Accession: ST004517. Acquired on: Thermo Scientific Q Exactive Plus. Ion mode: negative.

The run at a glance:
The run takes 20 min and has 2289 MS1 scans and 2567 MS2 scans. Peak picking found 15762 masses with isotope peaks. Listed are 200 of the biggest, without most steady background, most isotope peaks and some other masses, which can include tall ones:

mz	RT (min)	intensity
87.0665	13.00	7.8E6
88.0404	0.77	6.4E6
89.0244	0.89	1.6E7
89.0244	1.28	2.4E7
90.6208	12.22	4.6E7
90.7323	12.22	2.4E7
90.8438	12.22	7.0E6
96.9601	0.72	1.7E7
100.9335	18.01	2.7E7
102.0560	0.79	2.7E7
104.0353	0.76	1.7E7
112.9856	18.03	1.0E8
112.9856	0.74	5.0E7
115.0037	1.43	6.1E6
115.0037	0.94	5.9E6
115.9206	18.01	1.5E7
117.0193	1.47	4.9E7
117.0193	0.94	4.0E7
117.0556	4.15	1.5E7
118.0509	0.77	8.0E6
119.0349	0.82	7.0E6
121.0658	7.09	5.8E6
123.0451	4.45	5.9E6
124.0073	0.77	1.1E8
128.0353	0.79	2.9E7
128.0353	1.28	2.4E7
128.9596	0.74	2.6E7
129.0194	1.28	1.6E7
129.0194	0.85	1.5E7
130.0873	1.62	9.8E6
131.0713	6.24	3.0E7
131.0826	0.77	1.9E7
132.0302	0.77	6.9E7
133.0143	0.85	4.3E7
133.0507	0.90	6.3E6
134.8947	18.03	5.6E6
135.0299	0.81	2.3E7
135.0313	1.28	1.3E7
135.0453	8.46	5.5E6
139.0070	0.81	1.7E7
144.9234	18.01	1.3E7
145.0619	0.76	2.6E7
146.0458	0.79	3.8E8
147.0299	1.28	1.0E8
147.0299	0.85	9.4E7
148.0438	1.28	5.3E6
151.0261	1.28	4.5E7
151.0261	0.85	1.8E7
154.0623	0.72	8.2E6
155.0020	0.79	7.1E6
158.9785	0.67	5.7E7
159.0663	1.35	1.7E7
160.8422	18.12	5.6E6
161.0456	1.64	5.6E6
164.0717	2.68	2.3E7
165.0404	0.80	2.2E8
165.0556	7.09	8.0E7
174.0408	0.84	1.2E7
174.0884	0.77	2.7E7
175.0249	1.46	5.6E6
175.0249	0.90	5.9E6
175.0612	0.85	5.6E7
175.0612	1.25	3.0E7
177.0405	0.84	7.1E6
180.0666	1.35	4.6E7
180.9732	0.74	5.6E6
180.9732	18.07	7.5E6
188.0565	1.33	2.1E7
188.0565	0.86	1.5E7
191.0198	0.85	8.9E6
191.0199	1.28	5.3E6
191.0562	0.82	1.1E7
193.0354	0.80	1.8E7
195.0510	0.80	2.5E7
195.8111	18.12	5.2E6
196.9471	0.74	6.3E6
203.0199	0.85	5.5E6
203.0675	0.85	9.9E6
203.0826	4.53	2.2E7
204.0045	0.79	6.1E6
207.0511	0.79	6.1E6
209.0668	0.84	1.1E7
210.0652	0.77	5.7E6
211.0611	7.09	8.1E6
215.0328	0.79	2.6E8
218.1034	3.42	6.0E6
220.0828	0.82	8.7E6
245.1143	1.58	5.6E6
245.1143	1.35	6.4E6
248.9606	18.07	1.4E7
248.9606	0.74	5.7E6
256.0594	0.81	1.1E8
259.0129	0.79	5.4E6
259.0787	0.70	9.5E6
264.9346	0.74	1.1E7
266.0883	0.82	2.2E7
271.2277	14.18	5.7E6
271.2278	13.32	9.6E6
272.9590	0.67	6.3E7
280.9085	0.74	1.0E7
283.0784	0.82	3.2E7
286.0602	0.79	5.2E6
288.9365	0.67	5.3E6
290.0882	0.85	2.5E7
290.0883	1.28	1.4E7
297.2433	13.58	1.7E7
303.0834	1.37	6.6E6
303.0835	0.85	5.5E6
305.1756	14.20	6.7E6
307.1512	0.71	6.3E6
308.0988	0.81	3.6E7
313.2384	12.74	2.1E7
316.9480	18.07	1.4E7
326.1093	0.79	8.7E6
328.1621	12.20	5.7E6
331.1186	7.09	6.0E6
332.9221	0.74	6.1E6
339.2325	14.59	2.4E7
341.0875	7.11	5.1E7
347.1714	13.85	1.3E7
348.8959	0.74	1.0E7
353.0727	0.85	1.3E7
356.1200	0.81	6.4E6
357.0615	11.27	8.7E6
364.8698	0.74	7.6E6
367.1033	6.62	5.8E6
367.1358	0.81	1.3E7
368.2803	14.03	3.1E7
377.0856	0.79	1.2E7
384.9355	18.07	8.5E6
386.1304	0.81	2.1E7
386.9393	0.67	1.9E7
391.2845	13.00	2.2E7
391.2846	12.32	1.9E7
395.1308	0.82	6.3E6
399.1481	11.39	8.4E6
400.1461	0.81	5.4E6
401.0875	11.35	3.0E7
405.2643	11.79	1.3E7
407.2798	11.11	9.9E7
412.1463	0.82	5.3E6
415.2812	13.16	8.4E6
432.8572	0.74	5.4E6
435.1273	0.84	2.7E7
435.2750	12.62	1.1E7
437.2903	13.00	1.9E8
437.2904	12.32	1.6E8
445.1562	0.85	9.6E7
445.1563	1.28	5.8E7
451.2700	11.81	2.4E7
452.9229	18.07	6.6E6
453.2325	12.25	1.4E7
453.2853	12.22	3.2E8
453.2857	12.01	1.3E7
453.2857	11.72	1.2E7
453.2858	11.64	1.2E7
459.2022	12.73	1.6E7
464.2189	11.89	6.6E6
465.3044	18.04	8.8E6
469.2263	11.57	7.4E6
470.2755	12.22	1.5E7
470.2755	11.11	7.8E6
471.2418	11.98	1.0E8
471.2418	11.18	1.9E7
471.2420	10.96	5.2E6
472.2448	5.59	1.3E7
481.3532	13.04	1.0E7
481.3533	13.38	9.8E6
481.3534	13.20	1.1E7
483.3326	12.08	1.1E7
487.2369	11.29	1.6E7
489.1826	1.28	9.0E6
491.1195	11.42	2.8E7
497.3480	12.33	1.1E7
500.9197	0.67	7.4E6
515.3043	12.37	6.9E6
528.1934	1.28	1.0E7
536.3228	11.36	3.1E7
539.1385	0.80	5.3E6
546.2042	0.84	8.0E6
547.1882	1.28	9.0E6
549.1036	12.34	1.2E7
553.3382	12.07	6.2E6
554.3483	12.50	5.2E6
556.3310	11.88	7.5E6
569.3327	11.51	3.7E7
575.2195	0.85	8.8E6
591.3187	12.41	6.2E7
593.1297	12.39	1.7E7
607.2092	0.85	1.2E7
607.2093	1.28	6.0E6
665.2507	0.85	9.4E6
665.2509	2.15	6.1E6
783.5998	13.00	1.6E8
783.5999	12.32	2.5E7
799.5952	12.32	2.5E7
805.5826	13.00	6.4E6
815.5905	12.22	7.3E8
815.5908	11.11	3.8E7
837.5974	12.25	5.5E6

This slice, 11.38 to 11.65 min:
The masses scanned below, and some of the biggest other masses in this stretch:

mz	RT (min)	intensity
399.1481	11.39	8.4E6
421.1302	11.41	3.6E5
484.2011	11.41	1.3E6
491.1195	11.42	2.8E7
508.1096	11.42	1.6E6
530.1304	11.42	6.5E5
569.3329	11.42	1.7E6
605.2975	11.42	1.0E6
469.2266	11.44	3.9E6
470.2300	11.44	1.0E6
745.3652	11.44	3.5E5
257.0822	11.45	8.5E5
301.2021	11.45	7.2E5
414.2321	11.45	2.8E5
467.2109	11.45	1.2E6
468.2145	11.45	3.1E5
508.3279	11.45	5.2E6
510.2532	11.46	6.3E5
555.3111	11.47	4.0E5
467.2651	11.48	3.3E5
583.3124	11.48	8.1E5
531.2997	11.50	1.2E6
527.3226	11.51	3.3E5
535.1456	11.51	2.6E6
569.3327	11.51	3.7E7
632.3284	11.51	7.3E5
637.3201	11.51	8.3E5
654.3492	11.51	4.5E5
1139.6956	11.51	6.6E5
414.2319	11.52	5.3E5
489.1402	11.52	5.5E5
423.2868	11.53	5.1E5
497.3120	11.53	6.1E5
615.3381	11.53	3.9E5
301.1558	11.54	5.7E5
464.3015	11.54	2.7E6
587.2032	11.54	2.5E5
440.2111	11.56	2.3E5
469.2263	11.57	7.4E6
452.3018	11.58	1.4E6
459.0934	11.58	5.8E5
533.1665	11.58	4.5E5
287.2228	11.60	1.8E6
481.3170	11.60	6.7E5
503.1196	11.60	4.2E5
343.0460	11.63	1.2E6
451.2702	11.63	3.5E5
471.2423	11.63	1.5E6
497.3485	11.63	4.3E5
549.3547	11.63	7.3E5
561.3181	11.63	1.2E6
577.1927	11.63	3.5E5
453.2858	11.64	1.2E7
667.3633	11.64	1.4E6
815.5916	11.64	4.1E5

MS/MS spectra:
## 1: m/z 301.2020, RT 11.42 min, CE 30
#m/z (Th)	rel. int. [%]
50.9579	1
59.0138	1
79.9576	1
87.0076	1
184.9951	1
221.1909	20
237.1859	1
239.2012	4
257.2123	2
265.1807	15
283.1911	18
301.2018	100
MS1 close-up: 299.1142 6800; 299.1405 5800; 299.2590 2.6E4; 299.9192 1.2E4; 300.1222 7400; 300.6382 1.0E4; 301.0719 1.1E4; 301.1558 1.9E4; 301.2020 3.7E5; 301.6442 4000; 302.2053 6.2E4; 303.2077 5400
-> Tentatively xi-8-Hydroxyhexadecanedioic acid, O=C(O)CCCCCCCC(O)CCCCCCC(=O)O or a related isomer (C16H30O5, [M-H]-). Likely class: Fatty Acyls.
Fragment ions:
m/z 301.2018 precursor
m/z 283.1911 C16H27O4-
m/z 265.1807 C16H25O3-
m/z 257.2123 C15H29O3-
m/z 239.2012 C15H27O2-
m/z 237.1859 C15H25O2-
m/z 221.1909 C15H25O-
m/z 59.0138 C2H3O2-
Ranked candidates for C16H30O5 [M-H]-:
xi-8-Hydroxyhexadecanedioic acid, O=C(O)CCCCCCCC(O)CCCCCCC(=O)O, p=0.34
xi-7-Hydroxyhexadecanedioic acid, O=C(O)CCCCCCCCC(O)CCCCCC(=O)O, p=0.08
5-hydroxyhexadecanedioic acid, O=C(O)CCCCCCCCCCC(O)CCCC(=O)O, p=0.05
not listed, p=0.53

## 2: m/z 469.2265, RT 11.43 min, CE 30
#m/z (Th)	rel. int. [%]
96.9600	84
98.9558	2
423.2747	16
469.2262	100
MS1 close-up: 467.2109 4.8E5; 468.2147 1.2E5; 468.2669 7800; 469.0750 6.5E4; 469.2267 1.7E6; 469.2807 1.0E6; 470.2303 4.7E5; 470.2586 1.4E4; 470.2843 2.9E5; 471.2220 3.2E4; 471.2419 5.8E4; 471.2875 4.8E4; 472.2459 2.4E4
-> Ion C24H37O7S-, likely [M-H]- of C24H38O7S; structure open. Likely class: Steroids and steroid derivatives.
Fragment ions:
m/z 469.2262 precursor
m/z 96.9600 HO4S-

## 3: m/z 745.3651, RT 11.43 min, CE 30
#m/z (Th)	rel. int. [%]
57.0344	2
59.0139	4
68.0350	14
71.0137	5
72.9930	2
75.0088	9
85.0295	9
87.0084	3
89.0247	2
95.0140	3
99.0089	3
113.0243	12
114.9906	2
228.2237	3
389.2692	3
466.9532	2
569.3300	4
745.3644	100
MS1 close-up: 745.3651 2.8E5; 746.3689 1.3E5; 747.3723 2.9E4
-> Not annotated.

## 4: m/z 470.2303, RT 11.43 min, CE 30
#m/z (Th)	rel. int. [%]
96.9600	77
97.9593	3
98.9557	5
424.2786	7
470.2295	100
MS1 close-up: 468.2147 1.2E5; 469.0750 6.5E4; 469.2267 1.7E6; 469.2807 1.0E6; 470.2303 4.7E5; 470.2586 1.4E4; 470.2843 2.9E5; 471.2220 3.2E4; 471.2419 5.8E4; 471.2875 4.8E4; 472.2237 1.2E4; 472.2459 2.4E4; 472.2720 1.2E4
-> Ion C24H37O7S-, likely [M-H]- of C24H38O7S; structure open. Likely class: Steroids and steroid derivatives. What was isolated is the M+1 isotope of that ion.

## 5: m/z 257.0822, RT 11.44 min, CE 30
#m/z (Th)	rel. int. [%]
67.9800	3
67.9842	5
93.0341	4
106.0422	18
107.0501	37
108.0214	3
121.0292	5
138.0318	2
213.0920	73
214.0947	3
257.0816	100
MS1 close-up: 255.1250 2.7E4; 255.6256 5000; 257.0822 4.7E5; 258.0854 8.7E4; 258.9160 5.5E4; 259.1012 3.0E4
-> Ion C15H13O4-, likely [M-H]- of C15H14O4; structure open. Likely class: Stilbenes.
Fragment ions:
m/z 257.0816 precursor
m/z 213.0920 C14H13O2-
m/z 121.0292 C7H5O2-
m/z 107.0501 C7H7O-
m/z 106.0422 C7H6O-•
m/z 93.0341 C6H5O-

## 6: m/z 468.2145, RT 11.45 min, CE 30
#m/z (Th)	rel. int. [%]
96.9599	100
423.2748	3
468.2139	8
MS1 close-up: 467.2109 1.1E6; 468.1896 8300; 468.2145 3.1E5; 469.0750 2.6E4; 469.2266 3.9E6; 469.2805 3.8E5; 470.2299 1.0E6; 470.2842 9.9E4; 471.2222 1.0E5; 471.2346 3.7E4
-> Ion C24H35O7S-, likely [M-H]- of C24H36O7S; structure open. Likely class: Steroids and steroid derivatives. What was isolated is the M+1 isotope of that ion.

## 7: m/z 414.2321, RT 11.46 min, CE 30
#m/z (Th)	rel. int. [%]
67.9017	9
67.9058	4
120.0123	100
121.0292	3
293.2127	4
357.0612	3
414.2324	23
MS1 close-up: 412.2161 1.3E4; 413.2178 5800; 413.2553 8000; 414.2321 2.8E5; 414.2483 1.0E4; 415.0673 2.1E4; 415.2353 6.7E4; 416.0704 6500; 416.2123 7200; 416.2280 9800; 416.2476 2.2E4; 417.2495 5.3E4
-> Ion C21H36NO5S-, likely [M-H]- of C21H37NO5S; structure open.
Fragment ions:
m/z 414.2324 precursor
m/z 120.0123 C3H6NO2S-

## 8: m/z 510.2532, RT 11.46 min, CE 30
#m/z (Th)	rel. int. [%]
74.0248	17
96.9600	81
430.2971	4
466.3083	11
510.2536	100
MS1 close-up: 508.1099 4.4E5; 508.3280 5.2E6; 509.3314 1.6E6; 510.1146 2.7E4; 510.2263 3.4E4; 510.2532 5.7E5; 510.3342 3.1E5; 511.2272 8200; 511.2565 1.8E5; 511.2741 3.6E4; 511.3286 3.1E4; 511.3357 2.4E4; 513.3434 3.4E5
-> Ion C26H40NO7S-, likely [M-H]- of C26H41NO7S; structure open. Likely class: Steroids and steroid derivatives.
Fragment ions:
m/z 510.2536 precursor
m/z 430.2971 C26H40NO4-
m/z 96.9600 HO4S-
m/z 74.0248 C2H4NO2-
Ranked candidates for C26H41NO7S [M-H]-:
CC(CCC(=O)NCC(=O)O)C1CCC2C3CC=C4CC(OS(=O)(=O)O)CCC4(C)C3CCC12C, p=0.49
not listed, p=0.51

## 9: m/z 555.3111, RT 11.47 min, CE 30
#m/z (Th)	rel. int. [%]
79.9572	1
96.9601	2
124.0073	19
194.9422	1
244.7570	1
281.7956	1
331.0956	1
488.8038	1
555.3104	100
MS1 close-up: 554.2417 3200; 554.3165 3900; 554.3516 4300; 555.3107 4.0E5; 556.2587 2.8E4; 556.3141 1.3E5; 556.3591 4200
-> Tentatively CC(CCC(=O)NCC(=O)NCCS(=O)(=O)O)C1CCC2C3CCC4CC(O)CCC4(C)C3CC(O)C12C or a related isomer (C28H48N2O7S, [M-H]-).
Fragment ions:
m/z 555.3104 precursor
m/z 331.0956 C13H19N2O6S-
m/z 124.0073 C2H6NO3S-
m/z 96.9601 HO4S-
Ranked candidates for C28H48N2O7S [M-H]-:
CC(CCC(=O)NCC(=O)NCCS(=O)(=O)O)C1CCC2C3CCC4CC(O)CCC4(C)C3CC(O)C12C, p=0.44
not listed, p=0.56

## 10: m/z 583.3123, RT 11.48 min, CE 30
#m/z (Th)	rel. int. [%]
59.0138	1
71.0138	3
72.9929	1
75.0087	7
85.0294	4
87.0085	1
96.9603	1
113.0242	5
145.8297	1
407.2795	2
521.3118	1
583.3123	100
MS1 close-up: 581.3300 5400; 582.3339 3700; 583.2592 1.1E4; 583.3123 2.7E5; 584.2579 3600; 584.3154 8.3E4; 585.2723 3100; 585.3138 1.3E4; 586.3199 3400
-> Tentatively CC(CCC(=O)O)C1CCC2C3C(OC4OC(C(=O)O)C(O)C(O)C4O)C(O)C4CC(O)CCC4(C)C3CCC12C or a related isomer (C30H48O11, [M-H]-). Likely class: Steroids and steroid derivatives.
Fragment ions:
m/z 583.3123 precursor
m/z 521.3118 C29H45O8-
m/z 407.2795 C24H39O5-
m/z 113.0242 C5H5O3-
m/z 87.0085 C3H3O3-
m/z 85.0294 C4H5O2-
m/z 75.0087 C2H3O3-
m/z 72.9929 C2HO3-
m/z 71.0138 C3H3O2-
m/z 59.0138 C2H3O2-
Ranked candidates for C30H48O11 [M-H]-:
CC(CCC(=O)O)C1CCC2C3C(OC4OC(C(=O)O)C(O)C(O)C4O)C(O)C4CC(O)CCC4(C)C3CCC12C, p=0.08
Cholic acid glucuronide, CC(CCC(=O)O)C1CCC2C3C(O)CC4CC(OC5OC(C(=O)O)C(O)C(O)C5O)CCC4(C)C3CC(O)C12C, p=0.05
hyocholate 6-O-(beta-glucuronate), CC(CCC(=O)O)C1CCC2C3C(O)C(OC4OC(C(=O)O)C(O)C(O)C4O)C4CC(O)CCC4(C)C3CCC12C, p=0.04
hyocholoyl-24-O-(beta-glucuronate), CC(CCC(=O)OC1OC(C(=O)O)C(O)C(O)C1O)C1CCC2C3C(O)C(O)C4CC(O)CCC4(C)C3CCC12C, p=0.04
not listed, p=0.79

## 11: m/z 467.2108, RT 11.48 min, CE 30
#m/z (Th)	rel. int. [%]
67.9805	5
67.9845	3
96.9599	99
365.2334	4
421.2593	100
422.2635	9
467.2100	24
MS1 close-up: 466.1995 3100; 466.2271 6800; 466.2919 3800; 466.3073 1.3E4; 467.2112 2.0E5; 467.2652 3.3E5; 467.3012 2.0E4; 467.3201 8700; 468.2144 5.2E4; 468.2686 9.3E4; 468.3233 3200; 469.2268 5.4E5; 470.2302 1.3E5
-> Ion formula probably C24H35O7S-. A better scan would help confirm this. The spectrum may be mixed.

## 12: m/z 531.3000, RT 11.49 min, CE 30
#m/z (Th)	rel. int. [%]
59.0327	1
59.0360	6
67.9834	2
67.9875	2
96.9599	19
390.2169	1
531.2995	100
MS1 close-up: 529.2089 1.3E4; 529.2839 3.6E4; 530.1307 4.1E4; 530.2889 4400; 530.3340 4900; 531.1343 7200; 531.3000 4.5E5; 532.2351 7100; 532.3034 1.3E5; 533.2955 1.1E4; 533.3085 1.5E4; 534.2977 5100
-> Ion C27H47O8S-, likely [M-H]- of C27H48O8S; structure open. Likely class: Steroids and steroid derivatives.
Fragment ions:
m/z 531.2995 precursor
m/z 96.9599 HO4S-
Ranked candidates for C27H48O8S [M-H]-:
CC(C)C(O)CCC(C)C1CC(OS(=O)(=O)O)C2C3CC(O)C4(O)CC(O)CCC4(C)C3CCC12C, p=0.15
5b-Cyprinol sulfate, CC(CCCC(CO)COS(=O)(=O)O)C1CCC2C3C(O)CC4CC(O)CCC4(C)C3CC(O)C12C, p=0.09
CC(C)CCCC(C)C1C(OS(=O)(=O)O)C(O)C2C3CC(O)C4(O)CC(O)CCC4(C)C3CCC21C, p=0.07
CC(CCCC(C)C1CC(O)C2C3CC(O)C4(O)CC(O)CCC4(C)C3CCC12C)COS(=O)(=O)O, p=0.04
CC(CO)CCCC(C)C1CC(OS(=O)(=O)O)C2C3CC(O)C4(O)CC(O)CCC4(C)C3CCC12C, p=0.04
not listed, p=0.61

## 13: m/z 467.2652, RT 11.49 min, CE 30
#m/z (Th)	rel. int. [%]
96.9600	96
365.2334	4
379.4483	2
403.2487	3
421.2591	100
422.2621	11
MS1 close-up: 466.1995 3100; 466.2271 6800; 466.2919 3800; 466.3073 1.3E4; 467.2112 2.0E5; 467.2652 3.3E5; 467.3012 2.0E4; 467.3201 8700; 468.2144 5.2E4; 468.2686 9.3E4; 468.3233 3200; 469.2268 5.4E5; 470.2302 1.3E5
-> Ion formula probably C25H39O8-.

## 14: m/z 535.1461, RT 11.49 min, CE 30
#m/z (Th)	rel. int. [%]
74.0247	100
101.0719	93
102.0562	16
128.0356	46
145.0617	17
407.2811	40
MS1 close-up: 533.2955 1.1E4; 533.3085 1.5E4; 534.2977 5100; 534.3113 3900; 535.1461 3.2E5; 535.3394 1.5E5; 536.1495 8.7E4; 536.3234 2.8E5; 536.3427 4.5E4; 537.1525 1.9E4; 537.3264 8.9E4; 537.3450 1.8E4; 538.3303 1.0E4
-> Ion formula probably C25H27O13-. A better scan would help confirm this.

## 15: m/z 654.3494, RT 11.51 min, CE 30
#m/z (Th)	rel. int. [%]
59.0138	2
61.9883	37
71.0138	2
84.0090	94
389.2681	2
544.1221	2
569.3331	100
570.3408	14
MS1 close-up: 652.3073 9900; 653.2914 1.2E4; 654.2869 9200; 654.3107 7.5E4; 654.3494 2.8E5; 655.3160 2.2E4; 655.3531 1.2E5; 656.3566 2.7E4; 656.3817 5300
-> Precursor ion composition C33H52NO12-; no structure assigned.
Fragment ions:
m/z 570.3408 C30H50O10-•
m/z 569.3331 C30H49O10-
m/z 84.0090 C3H2NO2-

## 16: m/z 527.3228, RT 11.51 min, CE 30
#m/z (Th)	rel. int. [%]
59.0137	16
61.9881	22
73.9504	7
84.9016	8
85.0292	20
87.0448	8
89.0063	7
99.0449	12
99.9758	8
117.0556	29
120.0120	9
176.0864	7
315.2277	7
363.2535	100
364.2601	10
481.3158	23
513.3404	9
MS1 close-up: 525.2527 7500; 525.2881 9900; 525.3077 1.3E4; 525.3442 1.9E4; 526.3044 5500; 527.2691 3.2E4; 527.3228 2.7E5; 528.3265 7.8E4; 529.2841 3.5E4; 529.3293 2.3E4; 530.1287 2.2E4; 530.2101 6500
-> Composition C28H47O9-; not identified further. Likely class: Steroids and steroid derivatives.
Fragment ions:
m/z 481.3158 C27H45O7-
m/z 363.2535 C22H35O4-
m/z 117.0556 C5H9O3-
m/z 99.0449 C5H7O2-
m/z 87.0448 C4H7O2-
m/z 85.0292 C4H5O2-
m/z 59.0137 C2H3O2-

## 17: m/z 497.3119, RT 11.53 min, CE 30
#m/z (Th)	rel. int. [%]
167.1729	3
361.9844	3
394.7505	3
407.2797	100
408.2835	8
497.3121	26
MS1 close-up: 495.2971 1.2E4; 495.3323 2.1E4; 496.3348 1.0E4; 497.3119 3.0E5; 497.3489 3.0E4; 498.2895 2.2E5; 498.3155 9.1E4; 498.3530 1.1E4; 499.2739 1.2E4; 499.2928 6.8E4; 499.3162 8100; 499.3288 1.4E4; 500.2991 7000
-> Ion formula probably C27H45O8-.
Fragment ions:
m/z 497.3121 precursor
m/z 407.2797 C24H39O5-

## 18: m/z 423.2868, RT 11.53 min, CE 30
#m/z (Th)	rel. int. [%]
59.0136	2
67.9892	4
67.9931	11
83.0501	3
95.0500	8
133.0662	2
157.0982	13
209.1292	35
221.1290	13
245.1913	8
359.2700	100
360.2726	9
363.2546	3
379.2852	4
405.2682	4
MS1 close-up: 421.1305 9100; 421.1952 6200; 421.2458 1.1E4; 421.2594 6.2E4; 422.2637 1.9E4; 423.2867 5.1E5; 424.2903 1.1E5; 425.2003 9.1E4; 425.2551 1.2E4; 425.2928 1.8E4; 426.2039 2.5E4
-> Precursor ion composition C23H39N2O5-; no structure assigned.
Fragment ions:
m/z 359.2700 C22H35N2O2-
m/z 245.1913 C17H25O-
m/z 221.1290 C12H17N2O2-
m/z 209.1292 C11H17N2O2-
m/z 157.0982 C7H13N2O2-
m/z 95.0500 C6H7O-

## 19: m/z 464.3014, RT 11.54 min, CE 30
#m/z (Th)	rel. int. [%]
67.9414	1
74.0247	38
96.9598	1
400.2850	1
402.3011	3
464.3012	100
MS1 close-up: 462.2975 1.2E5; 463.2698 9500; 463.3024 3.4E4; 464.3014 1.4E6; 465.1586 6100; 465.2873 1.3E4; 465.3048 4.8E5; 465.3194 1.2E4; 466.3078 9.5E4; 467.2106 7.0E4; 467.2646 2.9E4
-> Ion C26H42NO6-, likely [M-H]- of C26H43NO6; structure open. Likely class: Steroids and steroid derivatives.
Fragment ions:
m/z 464.3012 precursor
m/z 402.3011 C25H40NO3-
m/z 74.0247 C2H4NO2-
Ranked candidates for C26H43NO6 [M-H]-:
glycohyocholic acid, CC(CCC(=O)NCC(=O)O)C1CCC2C3C(O)C(O)C4CC(O)CCC4(C)C3CCC12C, p=0.16
glycocholic acid, CC(CCC(=O)NCC(=O)O)C1CCC2C3C(O)CC4CC(O)CCC4(C)C3CC(O)C12C, p=0.15
CC(CCC(=O)NCC(=O)O)C1CCC2C3(O)CCC4CC(O)CCC4(C)C3CC(O)C12C, p=0.03
not listed, p=0.66

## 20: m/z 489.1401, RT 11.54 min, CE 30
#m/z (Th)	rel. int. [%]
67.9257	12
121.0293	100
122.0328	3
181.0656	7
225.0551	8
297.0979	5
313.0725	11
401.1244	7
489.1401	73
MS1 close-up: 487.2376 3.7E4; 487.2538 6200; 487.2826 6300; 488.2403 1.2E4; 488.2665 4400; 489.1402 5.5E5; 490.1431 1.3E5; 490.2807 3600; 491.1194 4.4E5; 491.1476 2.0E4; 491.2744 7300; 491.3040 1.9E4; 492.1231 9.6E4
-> Composition C24H25O11-; not identified further.
Fragment ions:
m/z 489.1401 precursor
m/z 401.1244 C21H21O8-
m/z 297.0979 C14H17O7-
m/z 225.0551 C14H9O3-
m/z 181.0656 C13H9O-
m/z 121.0293 C7H5O2-
Ranked candidates for C24H26O11 [M-H]-:
O=C(OCCO)c1ccc(C(=O)OCCOC(=O)c2ccc(C(=O)OCCOCCO)cc2)cc1, p=0.13
not listed, p=0.87

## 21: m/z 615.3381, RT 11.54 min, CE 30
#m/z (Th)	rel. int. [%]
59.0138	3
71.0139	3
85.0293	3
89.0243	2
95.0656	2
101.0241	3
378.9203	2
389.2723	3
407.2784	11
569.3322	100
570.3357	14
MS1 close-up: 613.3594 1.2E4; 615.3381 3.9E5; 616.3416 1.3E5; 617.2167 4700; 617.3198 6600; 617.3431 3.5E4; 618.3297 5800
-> Composition C31H51O12-; not identified further. Likely class: Steroids and steroid derivatives.
Fragment ions:
m/z 569.3322 C30H49O10-

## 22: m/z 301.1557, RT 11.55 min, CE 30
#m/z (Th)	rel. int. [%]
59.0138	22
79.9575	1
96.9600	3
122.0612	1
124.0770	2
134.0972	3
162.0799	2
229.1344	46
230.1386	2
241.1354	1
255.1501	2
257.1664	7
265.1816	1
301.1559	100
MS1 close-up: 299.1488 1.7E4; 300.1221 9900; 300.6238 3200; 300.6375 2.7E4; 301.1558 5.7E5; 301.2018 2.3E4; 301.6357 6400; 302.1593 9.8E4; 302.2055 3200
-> Ion C17H21N2O3-, likely [M-H]- of C17H22N2O3; structure open. Likely class: Tetrapyrroles and derivatives.
Fragment ions:
m/z 301.1559 precursor
m/z 257.1664 C16H21N2O-
m/z 255.1501 C16H19N2O-
m/z 229.1344 C14H17N2O-
m/z 134.0972 C9H12N-
m/z 124.0770 C7H10NO-
m/z 59.0138 C2H3O2-
Ranked candidates for C17H22N2O3 [M-H]-:
CCC1=C(C)C(=O)NC1=Cc1[nH]c(C)c(CCC(=O)O)c1C, p=0.06
CCC1=C(CC)C(=Cc2[nH]cc(CCC(=O)O)c2C)NC1=O, p=0.04
CCC1=C(C)C(=O)NC1=Cc1cc(C)c(CCCC(=O)O)[nH]1, p=0.04
not listed, p=0.86

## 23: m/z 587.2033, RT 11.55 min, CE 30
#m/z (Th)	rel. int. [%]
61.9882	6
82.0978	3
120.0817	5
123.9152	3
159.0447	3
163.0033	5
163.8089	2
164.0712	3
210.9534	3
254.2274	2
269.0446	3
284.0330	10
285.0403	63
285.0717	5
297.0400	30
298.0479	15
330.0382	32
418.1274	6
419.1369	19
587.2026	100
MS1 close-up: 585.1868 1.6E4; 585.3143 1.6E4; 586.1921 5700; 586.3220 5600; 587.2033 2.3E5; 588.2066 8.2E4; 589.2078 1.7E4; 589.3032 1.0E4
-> Formula candidates: C32H31N2O9- 0.56. The first would be C32H32N2O9 as [M-H]-. Assuming C32H31N2O9-: fragments: 297.0400 C16H9O6-, 285.0403 C15H9O6-, 269.0446 C15H9O5-, 164.0712 C9H10NO2-, 159.0447 C10H7O2-, 120.0817 C8H10N-.

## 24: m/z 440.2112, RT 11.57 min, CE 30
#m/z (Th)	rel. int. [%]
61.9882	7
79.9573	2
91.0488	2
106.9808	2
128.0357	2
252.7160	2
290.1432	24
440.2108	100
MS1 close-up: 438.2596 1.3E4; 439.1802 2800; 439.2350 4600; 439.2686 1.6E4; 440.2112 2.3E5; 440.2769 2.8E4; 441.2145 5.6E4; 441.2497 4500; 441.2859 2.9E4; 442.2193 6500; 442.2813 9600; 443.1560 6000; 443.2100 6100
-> Formula candidates: C22H34NO6S- 0.82. Assuming C22H34NO6S-: fragment formulas: 290.1432 C13H24NO4S-, 128.0357 C5H6NO3-, 106.9808 C2H3O3S-.

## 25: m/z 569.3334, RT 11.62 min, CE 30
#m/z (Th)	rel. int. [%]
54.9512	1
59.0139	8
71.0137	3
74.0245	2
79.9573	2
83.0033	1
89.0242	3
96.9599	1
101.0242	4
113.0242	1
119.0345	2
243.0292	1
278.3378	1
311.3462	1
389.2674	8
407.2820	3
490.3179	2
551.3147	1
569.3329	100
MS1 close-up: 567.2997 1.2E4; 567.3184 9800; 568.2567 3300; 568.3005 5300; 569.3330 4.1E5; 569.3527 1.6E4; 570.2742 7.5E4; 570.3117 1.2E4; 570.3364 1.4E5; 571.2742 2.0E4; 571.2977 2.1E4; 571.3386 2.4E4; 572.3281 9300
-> Comes out with scan 21, and together they fit one molecule, C30H50O10, as [M+HCOO]- there and [M-H]- here. So this ion is probably C30H49O10-.

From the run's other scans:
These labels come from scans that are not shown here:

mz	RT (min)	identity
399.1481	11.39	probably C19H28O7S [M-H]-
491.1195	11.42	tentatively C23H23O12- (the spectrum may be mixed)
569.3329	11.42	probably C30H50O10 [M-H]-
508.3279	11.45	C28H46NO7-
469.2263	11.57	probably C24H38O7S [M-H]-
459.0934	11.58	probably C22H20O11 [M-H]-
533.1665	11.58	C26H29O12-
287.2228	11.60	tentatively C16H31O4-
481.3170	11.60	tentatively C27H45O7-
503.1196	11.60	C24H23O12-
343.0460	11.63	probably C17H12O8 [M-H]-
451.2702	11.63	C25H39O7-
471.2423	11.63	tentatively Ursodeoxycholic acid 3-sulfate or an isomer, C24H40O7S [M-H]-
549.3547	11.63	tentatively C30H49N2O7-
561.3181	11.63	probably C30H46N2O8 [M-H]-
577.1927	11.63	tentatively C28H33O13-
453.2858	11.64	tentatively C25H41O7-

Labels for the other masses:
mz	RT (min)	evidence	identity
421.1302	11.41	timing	probably [M+Na-2H]- of the molecule that gives 399.1481 (C19H28O7S)
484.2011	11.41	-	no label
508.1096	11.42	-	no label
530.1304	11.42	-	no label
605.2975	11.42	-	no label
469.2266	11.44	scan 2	probably C24H38O7S [M-H]-
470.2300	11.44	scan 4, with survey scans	probably an isotope peak of 469.2266
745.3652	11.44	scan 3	no label
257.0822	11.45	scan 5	probably C15H14O4 [M-H]-
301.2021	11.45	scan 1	tentatively xi-8-Hydroxyhexadecanedioic acid or an isomer, C16H30O5 [M-H]-
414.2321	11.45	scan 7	probably C21H37NO5S [M-H]-
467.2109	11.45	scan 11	tentatively C24H35O7S- (the spectrum may be mixed)
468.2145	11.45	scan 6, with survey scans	probably an isotope peak of 467.2109
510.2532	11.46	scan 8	probably C26H41NO7S [M-H]-
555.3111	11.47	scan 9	tentatively CC(CCC(=O)NCC(=O)NCCS(=O)(=O)O)C1CCC2C3CCC4CC(O)CCC4(C)C3CC(O)C12C or an isomer, C28H48N2O7S [M-H]-
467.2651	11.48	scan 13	tentatively C25H39O8-
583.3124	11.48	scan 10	tentatively CC(CCC(=O)O)C1CCC2C3C(OC4OC(C(=O)O)C(O)C(O)C4O)C(O)C4CC(O)CCC4(C)C3CCC12C or an isomer, C30H48O11 [M-H]-
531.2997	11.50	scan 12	probably C27H48O8S [M-H]-
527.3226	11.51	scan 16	C28H47O9-
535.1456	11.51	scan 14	tentatively C25H27O13-
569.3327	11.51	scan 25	probably C30H50O10 [M-H]-
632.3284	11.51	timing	probably [M+NO3]- of the molecule that gives 569.3327 (C30H50O10)
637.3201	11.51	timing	probably [M-H+HCOONa]- of the molecule that gives 569.3327 (C30H50O10)
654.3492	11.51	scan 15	C33H52NO12-
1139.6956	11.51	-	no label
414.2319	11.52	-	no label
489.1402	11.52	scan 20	C24H25O11-
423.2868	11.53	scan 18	C23H39N2O5-
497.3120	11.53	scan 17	tentatively C27H45O8-
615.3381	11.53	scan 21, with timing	probably [M+HCOO]- of the molecule that gives 569.3327 (C30H50O10)
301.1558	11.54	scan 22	probably C17H22N2O3 [M-H]-
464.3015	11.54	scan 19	probably C26H43NO6 [M-H]-
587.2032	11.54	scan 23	no label
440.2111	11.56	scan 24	no label
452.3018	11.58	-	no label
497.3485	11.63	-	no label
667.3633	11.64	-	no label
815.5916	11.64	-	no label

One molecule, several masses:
- At 11.39 min, 2 masses probably come from one molecule, C19H28O7S: 399.1481 [M-H]- and 421.1302 [M+Na-2H]-.
- At 11.51 min, 4 masses probably come from one molecule, C30H50O10: 569.3327 [M-H]-, 615.3381 [M+HCOO]-, 632.3284 [M+NO3]- and 637.3201 [M-H+HCOONa]-.